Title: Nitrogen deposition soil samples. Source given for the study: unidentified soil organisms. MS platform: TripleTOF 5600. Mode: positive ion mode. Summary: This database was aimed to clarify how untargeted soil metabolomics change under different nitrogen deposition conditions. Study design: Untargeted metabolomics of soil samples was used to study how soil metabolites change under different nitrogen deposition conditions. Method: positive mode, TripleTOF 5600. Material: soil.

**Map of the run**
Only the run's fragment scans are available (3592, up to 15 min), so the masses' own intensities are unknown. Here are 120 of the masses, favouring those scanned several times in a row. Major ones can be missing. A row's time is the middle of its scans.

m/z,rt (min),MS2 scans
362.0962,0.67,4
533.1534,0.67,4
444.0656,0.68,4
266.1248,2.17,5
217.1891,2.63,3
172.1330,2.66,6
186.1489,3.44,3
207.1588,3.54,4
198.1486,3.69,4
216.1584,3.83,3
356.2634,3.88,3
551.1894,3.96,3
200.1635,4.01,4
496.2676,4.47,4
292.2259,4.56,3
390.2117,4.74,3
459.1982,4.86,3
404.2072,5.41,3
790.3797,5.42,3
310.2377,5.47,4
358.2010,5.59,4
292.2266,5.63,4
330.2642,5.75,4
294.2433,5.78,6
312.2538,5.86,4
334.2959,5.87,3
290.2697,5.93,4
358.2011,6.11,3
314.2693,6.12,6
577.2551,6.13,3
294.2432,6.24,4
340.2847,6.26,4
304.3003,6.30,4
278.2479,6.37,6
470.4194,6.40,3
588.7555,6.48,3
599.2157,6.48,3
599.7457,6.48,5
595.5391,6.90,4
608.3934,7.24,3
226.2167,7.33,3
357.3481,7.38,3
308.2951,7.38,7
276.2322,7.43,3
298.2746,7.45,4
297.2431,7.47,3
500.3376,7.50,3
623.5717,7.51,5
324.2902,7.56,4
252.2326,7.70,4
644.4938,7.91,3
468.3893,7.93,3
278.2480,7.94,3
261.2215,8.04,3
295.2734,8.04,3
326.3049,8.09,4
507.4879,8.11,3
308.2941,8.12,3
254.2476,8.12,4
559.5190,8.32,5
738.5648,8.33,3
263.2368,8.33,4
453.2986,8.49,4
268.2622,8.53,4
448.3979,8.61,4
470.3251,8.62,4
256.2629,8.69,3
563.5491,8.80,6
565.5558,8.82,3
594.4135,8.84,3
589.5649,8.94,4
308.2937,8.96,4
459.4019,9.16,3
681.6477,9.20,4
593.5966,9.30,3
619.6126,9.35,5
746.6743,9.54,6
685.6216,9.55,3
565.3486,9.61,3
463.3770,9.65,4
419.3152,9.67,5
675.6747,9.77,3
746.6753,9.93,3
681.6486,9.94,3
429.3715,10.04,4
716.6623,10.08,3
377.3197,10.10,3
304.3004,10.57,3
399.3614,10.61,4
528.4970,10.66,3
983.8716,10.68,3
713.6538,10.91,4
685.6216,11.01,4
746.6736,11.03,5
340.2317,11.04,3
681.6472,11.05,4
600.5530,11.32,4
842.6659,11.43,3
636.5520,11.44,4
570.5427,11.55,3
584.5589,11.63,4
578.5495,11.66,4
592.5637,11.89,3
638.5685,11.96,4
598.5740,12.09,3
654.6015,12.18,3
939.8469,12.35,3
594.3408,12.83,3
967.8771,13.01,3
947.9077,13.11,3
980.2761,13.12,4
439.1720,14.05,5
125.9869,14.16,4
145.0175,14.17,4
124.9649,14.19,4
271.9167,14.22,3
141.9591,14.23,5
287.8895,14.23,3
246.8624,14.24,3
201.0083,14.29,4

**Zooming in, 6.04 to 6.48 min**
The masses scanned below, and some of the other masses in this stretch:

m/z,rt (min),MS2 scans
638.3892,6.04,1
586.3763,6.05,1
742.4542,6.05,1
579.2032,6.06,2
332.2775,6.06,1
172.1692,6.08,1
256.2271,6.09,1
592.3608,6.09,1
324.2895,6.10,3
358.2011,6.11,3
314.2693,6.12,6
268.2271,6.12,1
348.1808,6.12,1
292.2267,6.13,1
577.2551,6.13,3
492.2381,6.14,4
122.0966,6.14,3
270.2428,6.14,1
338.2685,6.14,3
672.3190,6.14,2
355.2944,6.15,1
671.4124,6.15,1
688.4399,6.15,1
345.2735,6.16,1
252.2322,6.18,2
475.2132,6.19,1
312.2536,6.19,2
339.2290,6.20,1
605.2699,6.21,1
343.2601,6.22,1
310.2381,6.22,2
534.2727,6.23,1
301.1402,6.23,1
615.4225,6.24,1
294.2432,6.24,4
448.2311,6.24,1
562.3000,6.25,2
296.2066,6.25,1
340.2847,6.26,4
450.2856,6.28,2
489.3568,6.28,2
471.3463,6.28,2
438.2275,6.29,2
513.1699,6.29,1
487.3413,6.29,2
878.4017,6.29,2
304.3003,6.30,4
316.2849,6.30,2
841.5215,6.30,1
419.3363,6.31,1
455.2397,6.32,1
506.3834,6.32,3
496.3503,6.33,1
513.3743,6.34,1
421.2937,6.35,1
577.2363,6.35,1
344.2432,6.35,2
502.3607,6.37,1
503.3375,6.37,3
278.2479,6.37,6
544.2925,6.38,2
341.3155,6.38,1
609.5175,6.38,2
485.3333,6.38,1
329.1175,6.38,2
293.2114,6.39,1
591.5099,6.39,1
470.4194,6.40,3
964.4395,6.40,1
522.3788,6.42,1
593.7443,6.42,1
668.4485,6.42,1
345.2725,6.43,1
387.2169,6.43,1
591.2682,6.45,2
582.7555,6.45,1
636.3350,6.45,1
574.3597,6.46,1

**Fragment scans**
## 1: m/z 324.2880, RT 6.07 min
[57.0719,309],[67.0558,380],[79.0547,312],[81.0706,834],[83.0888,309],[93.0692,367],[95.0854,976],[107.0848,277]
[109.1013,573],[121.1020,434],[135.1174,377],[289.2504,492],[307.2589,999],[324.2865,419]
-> Composition C20H38NO2+; not identified further.
Fragment ions:
  m/z 324.2865 C20H38NO2+ precursor
  m/z 289.2504 C20H33O+ (H2O + NH3 lost)
  m/z 135.1174 C10H15+
  m/z 121.1020 C9H13+
  m/z 109.1013 C8H13+
  m/z 107.0848 C8H11+
  m/z 95.0854 C7H11+
  m/z 93.0692 C7H9+
  m/z 81.0706 C6H9+
  m/z 79.0547 C6H7+

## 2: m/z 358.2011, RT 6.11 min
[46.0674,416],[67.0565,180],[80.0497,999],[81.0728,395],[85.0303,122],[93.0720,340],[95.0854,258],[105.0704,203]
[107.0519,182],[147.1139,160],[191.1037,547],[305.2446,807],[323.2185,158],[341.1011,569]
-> Best ion formula, uncertain: C21H28NO4+. A better scan would help confirm this. Much of the strong signal is not assigned to this ion.

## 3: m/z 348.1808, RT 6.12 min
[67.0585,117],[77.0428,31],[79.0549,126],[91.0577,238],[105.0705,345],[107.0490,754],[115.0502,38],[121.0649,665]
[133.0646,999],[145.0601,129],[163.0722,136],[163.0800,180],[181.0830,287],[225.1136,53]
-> C19H26NO5+; most likely C19H22O5 as [M+NH4]+. No structure assigned.
Fragment ions:
  m/z 225.1136 C12H17O4+
  m/z 133.0646 C9H9O+
  m/z 121.0649 C8H9O+
  m/z 107.0490 C7H7O+
  m/z 105.0705 C8H9+
  m/z 79.0549 C6H7+
Chance of each structure for C19H22O5 [M+NH4]+:
  OCC(O)COc1ccc(Cc2ccc(OCC3CO3)cc2)cc1 (10%)
  other (90%)

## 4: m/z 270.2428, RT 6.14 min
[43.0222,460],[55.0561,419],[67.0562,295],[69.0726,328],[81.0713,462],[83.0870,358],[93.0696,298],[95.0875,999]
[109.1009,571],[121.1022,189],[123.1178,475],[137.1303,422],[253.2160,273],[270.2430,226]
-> Composition C16H32NO2+; not identified further. A better scan would help confirm this. Much of the strong signal is not assigned to this ion.

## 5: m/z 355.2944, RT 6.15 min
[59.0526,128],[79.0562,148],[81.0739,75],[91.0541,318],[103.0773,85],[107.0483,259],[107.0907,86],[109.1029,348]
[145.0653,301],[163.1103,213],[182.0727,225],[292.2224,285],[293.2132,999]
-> Best ion formula, uncertain: C20H39N2O3+. This ion alone may not settle the call.

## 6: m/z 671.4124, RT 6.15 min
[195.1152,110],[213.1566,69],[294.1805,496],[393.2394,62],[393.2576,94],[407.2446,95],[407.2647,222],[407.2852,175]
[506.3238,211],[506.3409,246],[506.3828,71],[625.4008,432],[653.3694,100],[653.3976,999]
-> Best ion formula, uncertain: C35H55N6O7+. A better scan would help confirm this.
Fragment ions:
  m/z 653.3976 C35H53N6O6+ (H2O lost)
  m/z 407.2852 C18H39N4O6+
  m/z 294.1805 C15H24N3O3+
  m/z 195.1152 C15H15+

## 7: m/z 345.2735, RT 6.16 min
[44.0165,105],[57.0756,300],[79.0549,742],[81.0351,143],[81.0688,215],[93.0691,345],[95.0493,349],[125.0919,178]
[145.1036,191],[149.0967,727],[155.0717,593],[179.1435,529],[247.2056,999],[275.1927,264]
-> Fragments with one fitting formula: 79.0549 C6H7+. Formula candidates: C18H37N2O4+ 0.40.

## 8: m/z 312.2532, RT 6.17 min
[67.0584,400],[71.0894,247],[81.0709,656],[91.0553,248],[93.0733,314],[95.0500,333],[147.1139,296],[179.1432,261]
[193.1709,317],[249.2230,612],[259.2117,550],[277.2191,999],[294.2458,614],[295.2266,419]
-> Composition C18H34NO3+; not identified further.

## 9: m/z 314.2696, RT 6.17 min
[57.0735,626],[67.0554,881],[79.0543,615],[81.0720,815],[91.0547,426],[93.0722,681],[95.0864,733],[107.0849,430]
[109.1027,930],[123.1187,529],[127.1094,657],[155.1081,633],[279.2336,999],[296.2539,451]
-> Composition C18H36NO3+; not identified further. A better scan would help confirm this.
Fragment ions:
  m/z 279.2336 C18H31O2+ (H2O + NH3 lost)
  m/z 155.1081 C9H15O2+
  m/z 109.1027 C8H13+
  m/z 107.0849 C8H11+
  m/z 95.0864 C7H11+
  m/z 91.0547 C7H7+
  m/z 79.0543 C6H7+
  m/z 67.0554 C5H7+

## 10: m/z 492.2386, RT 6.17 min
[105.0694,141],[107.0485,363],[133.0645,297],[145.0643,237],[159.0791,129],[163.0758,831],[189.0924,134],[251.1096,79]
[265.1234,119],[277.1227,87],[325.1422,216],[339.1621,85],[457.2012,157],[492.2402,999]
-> C29H34NO6+; most likely C29H30O6 as [M+NH4]+. No structure assigned.
Fragment ions:
  m/z 492.2402 C29H34NO6+ precursor
  m/z 457.2012 C29H29O5+ (H2O + NH3 lost)
  m/z 325.1422 C20H21O4+
  m/z 277.1227 C19H17O2+
  m/z 265.1234 C18H17O2+
  m/z 189.0924 C12H13O2+
  m/z 163.0758 C10H11O2+
  m/z 159.0791 C11H11O+
  m/z 145.0643 C10H9O+
  m/z 133.0645 C9H9O+
  m/z 107.0485 C7H7O+
  m/z 105.0694 C8H9+
Chance of each structure for C29H30O6 [M+NH4]+:
  c1ccc(OCC2CO2)c(Cc2cccc(Cc3ccccc3OCC3CO3)c2OCC2CO2)c1 (9%)
  CC(c1ccc(OCC2CO2)cc1)(c1ccc(OCC2CO2)cc1)c1ccc(OCC2CO2)cc1 (6%)
  c1cc(OCC2CO2)ccc1Cc1ccc(Cc2ccc(OCC3CO3)cc2)c(OCC2CO2)c1 (4%)
  other (81%)

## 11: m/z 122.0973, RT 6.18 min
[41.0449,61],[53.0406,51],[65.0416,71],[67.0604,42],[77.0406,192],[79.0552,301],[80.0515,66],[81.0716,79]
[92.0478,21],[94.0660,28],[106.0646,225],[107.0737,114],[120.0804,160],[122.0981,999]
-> Neutral losses: C3H6 to 80.0515, C2H7N to 77.0406. Fragments with one fitting formula: 94.0660 C6H8N+, 79.0552 C6H7+.

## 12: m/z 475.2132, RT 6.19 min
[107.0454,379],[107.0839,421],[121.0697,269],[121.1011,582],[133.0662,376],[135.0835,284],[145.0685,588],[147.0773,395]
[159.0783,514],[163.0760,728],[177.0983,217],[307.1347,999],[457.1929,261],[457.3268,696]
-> Best ion formula, uncertain: C29H31O6+. This ion alone may not settle the call.

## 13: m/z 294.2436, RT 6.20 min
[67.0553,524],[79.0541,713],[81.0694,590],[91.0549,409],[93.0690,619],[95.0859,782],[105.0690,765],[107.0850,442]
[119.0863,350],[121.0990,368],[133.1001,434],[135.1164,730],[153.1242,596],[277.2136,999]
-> Composition C18H32NO2+; not identified further.
Fragment ions:
  m/z 135.1164 C10H15+
  m/z 133.1001 C10H13+
  m/z 119.0863 C9H11+
  m/z 107.0850 C8H11+
  m/z 105.0690 C8H9+
  m/z 95.0859 C7H11+
  m/z 93.0690 C7H9+
  m/z 91.0549 C7H7+
  m/z 81.0694 C6H9+
  m/z 79.0541 C6H7+
  m/z 67.0553 C5H7+

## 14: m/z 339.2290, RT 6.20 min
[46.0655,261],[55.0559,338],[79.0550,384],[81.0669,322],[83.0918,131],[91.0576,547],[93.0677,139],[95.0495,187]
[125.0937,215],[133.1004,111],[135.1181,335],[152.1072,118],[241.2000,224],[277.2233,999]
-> Fragments with one fitting formula: 135.1181 C10H15+, 79.0550 C6H7+, 46.0655 C2H8N+.

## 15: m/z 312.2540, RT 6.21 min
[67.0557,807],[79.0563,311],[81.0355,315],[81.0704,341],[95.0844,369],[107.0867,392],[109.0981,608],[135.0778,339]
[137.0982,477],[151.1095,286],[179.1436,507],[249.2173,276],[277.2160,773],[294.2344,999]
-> Best ion formula, uncertain: C18H34NO3+. Much of the strong signal is not assigned to this ion.

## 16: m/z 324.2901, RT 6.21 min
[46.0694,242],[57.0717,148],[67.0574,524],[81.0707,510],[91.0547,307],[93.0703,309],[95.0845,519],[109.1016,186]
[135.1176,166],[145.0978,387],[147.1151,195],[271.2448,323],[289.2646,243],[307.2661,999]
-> C20H38NO2+; most likely C20H34O2 as [M+NH4]+. No structure assigned.
Fragment ions:
  m/z 307.2661 C20H35O2+ (NH3 lost)
  m/z 135.1176 C10H15+
  m/z 109.1016 C8H13+
  m/z 95.0845 C7H11+
  m/z 93.0703 C7H9+
  m/z 91.0547 C7H7+
  m/z 81.0707 C6H9+

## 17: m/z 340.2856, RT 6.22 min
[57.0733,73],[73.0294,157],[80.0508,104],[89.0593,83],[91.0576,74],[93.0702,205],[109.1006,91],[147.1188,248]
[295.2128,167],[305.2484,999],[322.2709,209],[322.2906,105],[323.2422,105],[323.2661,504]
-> Best ion formula, uncertain: C20H38NO3+.
Fragment ions:
  m/z 305.2484 C20H33O2+ (H2O + NH3 lost)
  m/z 109.1006 C8H13+
  m/z 93.0702 C7H9+
  m/z 73.0294 C3H5O2+

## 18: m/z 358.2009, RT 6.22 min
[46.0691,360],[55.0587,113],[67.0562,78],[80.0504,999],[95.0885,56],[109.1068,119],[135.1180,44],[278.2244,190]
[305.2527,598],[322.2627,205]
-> Best ion formula, uncertain: C21H28NO4+. A better scan would help confirm this. Much of the strong signal is not assigned to this ion.

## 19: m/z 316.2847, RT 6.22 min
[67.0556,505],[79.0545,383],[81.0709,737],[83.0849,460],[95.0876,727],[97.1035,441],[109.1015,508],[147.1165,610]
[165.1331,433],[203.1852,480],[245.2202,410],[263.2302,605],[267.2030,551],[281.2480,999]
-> Best ion formula, uncertain: C18H38NO3+.
Fragment ions:
  m/z 281.2480 C18H33O2+ (H2O + NH3 lost)
  m/z 147.1165 C11H15+
  m/z 109.1015 C8H13+
  m/z 83.0849 C6H11+
  m/z 81.0709 C6H9+
  m/z 79.0545 C6H7+
  m/z 67.0556 C5H7+

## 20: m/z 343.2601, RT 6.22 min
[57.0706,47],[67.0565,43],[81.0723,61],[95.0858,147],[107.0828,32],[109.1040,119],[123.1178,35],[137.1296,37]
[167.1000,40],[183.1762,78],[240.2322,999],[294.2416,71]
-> Fragments with one fitting formula: 95.0858 C7H11+. Formula candidates: C18H35N2O4+ 0.27.

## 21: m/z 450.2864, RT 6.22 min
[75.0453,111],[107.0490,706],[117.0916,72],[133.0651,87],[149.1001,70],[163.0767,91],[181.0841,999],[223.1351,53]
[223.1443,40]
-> C25H40NO6+; most likely C25H36O6 as [M+NH4]+. No structure assigned. Much of the strong signal is not assigned to this ion.

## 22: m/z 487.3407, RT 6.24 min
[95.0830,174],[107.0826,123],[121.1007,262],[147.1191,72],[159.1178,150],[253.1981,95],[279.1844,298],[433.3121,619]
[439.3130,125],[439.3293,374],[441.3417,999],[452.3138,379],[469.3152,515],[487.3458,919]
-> Best ion formula, uncertain: C30H47O5+. A better scan would help confirm this.

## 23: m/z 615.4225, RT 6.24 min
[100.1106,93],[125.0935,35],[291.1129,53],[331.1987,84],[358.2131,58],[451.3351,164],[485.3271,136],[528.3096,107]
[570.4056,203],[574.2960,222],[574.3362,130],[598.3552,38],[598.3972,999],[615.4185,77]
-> Neutral losses: NH3 to 598.3972, CH3NO to 570.4056. Fragments with one fitting formula: 100.1106 C6H14N+.

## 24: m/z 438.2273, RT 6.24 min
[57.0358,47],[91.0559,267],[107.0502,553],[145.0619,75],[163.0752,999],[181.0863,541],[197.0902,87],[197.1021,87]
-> Best ion formula, uncertain: C26H32NO5+.
Fragment ions:
  m/z 181.0863 C10H13O3+
  m/z 163.0752 C10H11O2+
  m/z 107.0502 C7H7O+

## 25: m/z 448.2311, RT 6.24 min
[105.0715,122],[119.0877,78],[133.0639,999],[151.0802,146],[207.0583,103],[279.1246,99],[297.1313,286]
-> C24H34NO7+; most likely C24H30O7 as [M+NH4]+. No structure assigned.
Fragment ions:
  m/z 297.1313 C15H21O6+
  m/z 279.1246 C15H19O5+
  m/z 133.0639 C9H9O+

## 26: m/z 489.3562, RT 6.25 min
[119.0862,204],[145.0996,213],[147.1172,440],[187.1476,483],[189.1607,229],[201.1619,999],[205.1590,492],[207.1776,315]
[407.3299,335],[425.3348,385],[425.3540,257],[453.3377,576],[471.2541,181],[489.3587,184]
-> Composition C30H49O5+; not identified further. A better scan would help confirm this.

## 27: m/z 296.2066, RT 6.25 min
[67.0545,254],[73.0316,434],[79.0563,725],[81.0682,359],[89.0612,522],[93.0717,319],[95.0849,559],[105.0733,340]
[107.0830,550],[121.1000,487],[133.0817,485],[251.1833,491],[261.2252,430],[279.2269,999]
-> Fragments with one fitting formula: 89.0612 C4H9O2+, 67.0545 C5H7+.

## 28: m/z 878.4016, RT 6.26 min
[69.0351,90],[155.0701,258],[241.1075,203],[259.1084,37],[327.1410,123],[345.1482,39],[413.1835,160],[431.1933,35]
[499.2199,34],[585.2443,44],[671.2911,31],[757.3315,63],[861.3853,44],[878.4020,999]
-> Best ion formula, uncertain: C40H64NO20+.
Fragment ions:
  m/z 878.4020 C40H64NO20+ precursor
  m/z 757.3315 C36H53O17+
  m/z 585.2443 C24H41O16+
  m/z 499.2199 C24H35O11+
  m/z 431.1933 C20H31O10+
  m/z 345.1482 C23H21O3+
  m/z 241.1075 C12H17O5+
  m/z 155.0701 C8H11O3+

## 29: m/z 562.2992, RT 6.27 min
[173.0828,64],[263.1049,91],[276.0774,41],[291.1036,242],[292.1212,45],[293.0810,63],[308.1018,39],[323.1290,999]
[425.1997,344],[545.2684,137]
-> Best ion formula, uncertain: C30H44NO9+. Much of the strong signal is not assigned to this ion.

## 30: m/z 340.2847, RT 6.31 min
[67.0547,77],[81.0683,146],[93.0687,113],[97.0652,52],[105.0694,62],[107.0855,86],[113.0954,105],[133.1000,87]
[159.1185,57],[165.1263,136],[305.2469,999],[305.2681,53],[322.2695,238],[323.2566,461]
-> C20H38NO3+; most likely C20H34O3 as [M+NH4]+. No structure assigned.
Fragment ions:
  m/z 323.2566 C20H35O3+ (NH3 lost)
  m/z 305.2469 C20H33O2+ (H2O + NH3 lost)
  m/z 165.1263 C11H17O+
  m/z 133.1000 C10H13+
  m/z 113.0954 C7H13O+
  m/z 107.0855 C8H11+
  m/z 105.0694 C8H9+
  m/z 97.0652 C6H9O+
  m/z 93.0687 C7H9+
  m/z 67.0547 C5H7+
Chance of each structure for C20H34O3 [M+NH4]+:
  CCCCCCc1ccc(CCCCCCCCCC(=O)O)o1 (in silico) (5%)
  9-(5-hexyl-3-methylfuran-2-yl)nonanoic acid, CCCCCCc1cc(C)c(CCCCCCCCC(=O)O)o1 (3%)
  9-(5-heptylfuran-2-yl)nonanoic acid, CCCCCCCc1ccc(CCCCCCCCC(=O)O)o1 (3%)
  other (89%)

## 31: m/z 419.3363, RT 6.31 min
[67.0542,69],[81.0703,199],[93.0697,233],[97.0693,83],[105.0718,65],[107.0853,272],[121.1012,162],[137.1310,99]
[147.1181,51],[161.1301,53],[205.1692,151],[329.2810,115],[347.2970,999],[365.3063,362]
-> Best ion formula, uncertain: C23H47O6+.
Fragment ions:
  m/z 365.3063 C23H41O3+ (3 H2O lost)
  m/z 347.2970 C23H39O2+
  m/z 329.2810 C23H37O+
  m/z 147.1181 C11H15+
  m/z 137.1310 C10H17+
  m/z 121.1012 C9H13+
  m/z 107.0853 C8H11+
  m/z 93.0697 C7H9+
  m/z 81.0703 C6H9+
  m/z 67.0542 C5H7+
Chance of each structure for C23H46O6 [M+H]+:
  CCC(O)CC(O)C1CCCC(C(O)CCC(C)O)CCCC(C(O)C(C)O)C1 (18%)
  other (82%)

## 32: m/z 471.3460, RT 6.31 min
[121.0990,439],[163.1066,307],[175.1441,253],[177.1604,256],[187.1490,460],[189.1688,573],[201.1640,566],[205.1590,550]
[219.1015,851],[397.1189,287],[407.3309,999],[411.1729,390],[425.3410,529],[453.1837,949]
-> Composition C30H47O4+; not identified further. May be an in-source fragment.

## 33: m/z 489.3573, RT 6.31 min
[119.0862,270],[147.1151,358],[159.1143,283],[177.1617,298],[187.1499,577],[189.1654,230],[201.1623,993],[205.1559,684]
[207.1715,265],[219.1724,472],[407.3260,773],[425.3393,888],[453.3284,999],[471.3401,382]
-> Composition C30H49O5+; not identified further. This ion alone may not settle the call.
Fragment ions:
  m/z 425.3393 C29H45O2+ (CH2O2 + H2O lost)
  m/z 219.1724 C15H23O+
  m/z 201.1623 C15H21+
  m/z 189.1654 C14H21+
  m/z 187.1499 C14H19+
  m/z 119.0862 C9H11+

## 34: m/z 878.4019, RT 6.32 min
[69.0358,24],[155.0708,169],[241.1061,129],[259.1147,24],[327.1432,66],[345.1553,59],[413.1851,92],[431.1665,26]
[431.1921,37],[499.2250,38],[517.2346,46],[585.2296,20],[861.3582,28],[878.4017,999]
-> Best ion formula, uncertain: C40H64NO20+.
Fragment ions:
  m/z 878.4017 C40H64NO20+ precursor
  m/z 431.1921 C20H31O10+
  m/z 345.1553 C16H25O8+
  m/z 327.1432 C16H23O7+
  m/z 241.1061 C12H17O5+
  m/z 155.0708 C8H11O3+

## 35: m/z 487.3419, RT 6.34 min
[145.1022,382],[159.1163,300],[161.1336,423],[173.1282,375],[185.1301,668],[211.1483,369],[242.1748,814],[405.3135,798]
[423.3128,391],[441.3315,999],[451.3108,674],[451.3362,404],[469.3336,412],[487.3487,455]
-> Composition C30H47O5+; not identified further.

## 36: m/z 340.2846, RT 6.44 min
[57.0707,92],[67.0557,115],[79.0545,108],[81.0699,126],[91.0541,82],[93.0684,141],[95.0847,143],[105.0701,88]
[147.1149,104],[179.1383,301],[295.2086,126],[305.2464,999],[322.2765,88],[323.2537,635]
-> C20H38NO3+; most likely C20H34O3 as [M+NH4]+. No structure assigned.
Fragment ions:
  m/z 322.2765 C20H36NO2+ (H2O lost)
  m/z 305.2464 C20H33O2+ (H2O + NH3 lost)
  m/z 105.0701 C8H9+
  m/z 95.0847 C7H11+
  m/z 93.0684 C7H9+
  m/z 91.0541 C7H7+
  m/z 81.0699 C6H9+
  m/z 79.0545 C6H7+
  m/z 67.0557 C5H7+
  m/z 57.0707 C4H9+
Chance of each structure for C20H34O3 [M+NH4]+:
  9-(5-heptylfuran-2-yl)nonanoic acid, CCCCCCCc1ccc(CCCCCCCCC(=O)O)o1 (21%)
  9-(5-hexyl-3-methylfuran-2-yl)nonanoic acid, CCCCCCc1cc(C)c(CCCCCCCCC(=O)O)o1 (6%)
  other (73%)

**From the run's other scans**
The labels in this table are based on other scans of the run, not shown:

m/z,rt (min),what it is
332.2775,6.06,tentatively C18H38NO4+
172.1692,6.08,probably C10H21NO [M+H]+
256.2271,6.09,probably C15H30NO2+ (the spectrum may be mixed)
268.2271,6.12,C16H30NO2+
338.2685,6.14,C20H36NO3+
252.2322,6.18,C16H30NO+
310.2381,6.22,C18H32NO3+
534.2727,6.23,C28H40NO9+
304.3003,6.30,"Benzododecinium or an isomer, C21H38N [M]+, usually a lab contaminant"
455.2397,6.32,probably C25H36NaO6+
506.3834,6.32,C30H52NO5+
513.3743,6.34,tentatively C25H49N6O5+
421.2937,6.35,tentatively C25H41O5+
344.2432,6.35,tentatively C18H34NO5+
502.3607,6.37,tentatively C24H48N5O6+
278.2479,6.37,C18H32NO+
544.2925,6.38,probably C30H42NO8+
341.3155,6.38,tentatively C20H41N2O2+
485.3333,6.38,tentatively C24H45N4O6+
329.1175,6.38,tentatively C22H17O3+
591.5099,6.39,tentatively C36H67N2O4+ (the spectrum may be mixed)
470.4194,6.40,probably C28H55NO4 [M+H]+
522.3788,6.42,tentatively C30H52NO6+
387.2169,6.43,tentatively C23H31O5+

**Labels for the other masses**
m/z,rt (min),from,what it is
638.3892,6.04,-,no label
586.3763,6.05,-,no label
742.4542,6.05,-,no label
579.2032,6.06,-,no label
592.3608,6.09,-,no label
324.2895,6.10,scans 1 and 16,probably C20H34O2 [M+NH4]+
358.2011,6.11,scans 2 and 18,tentatively C21H28NO4+ (the spectrum may be mixed)
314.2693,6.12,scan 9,probably C18H36NO3+
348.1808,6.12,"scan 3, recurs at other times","probably C19H22O5 [M+NH4]+ (perhaps background, or a peak's tail)"
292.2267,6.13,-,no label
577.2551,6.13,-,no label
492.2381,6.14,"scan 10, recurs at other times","probably C29H30O6 [M+NH4]+ (perhaps background, or a peak's tail)"
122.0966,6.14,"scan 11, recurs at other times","no label (perhaps background, or a peak's tail)"
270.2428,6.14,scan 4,probably C16H32NO2+ (the spectrum may be mixed)
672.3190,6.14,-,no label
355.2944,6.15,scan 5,tentatively C20H39N2O3+
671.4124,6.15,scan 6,tentatively C35H55N6O7+
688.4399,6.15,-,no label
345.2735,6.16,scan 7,no label
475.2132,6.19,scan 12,tentatively C29H31O6+
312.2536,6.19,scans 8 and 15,probably C18H34NO3+
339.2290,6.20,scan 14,no label
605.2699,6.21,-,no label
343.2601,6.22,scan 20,no label
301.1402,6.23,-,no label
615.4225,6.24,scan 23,no label
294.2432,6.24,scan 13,C18H32NO2+
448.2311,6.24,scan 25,probably C24H30O7 [M+NH4]+
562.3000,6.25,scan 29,tentatively C30H44NO9+ (the spectrum may be mixed)
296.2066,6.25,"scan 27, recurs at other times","no label (perhaps background, or a peak's tail)"
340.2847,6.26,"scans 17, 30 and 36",probably C20H34O3 [M+NH4]+
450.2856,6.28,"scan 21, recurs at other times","probably C25H36O6 [M+NH4]+ (the spectrum may be mixed) (perhaps background, or a peak's tail)"
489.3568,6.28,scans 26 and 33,probably C30H49O5+
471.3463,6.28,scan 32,probably C30H47O4+
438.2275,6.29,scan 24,tentatively C26H32NO5+
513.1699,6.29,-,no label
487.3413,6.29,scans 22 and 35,tentatively C30H47O5+
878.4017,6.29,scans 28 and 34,tentatively C40H64NO20+
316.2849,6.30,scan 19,tentatively C18H38NO3+
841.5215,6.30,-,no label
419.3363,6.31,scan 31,tentatively C23H47O6+
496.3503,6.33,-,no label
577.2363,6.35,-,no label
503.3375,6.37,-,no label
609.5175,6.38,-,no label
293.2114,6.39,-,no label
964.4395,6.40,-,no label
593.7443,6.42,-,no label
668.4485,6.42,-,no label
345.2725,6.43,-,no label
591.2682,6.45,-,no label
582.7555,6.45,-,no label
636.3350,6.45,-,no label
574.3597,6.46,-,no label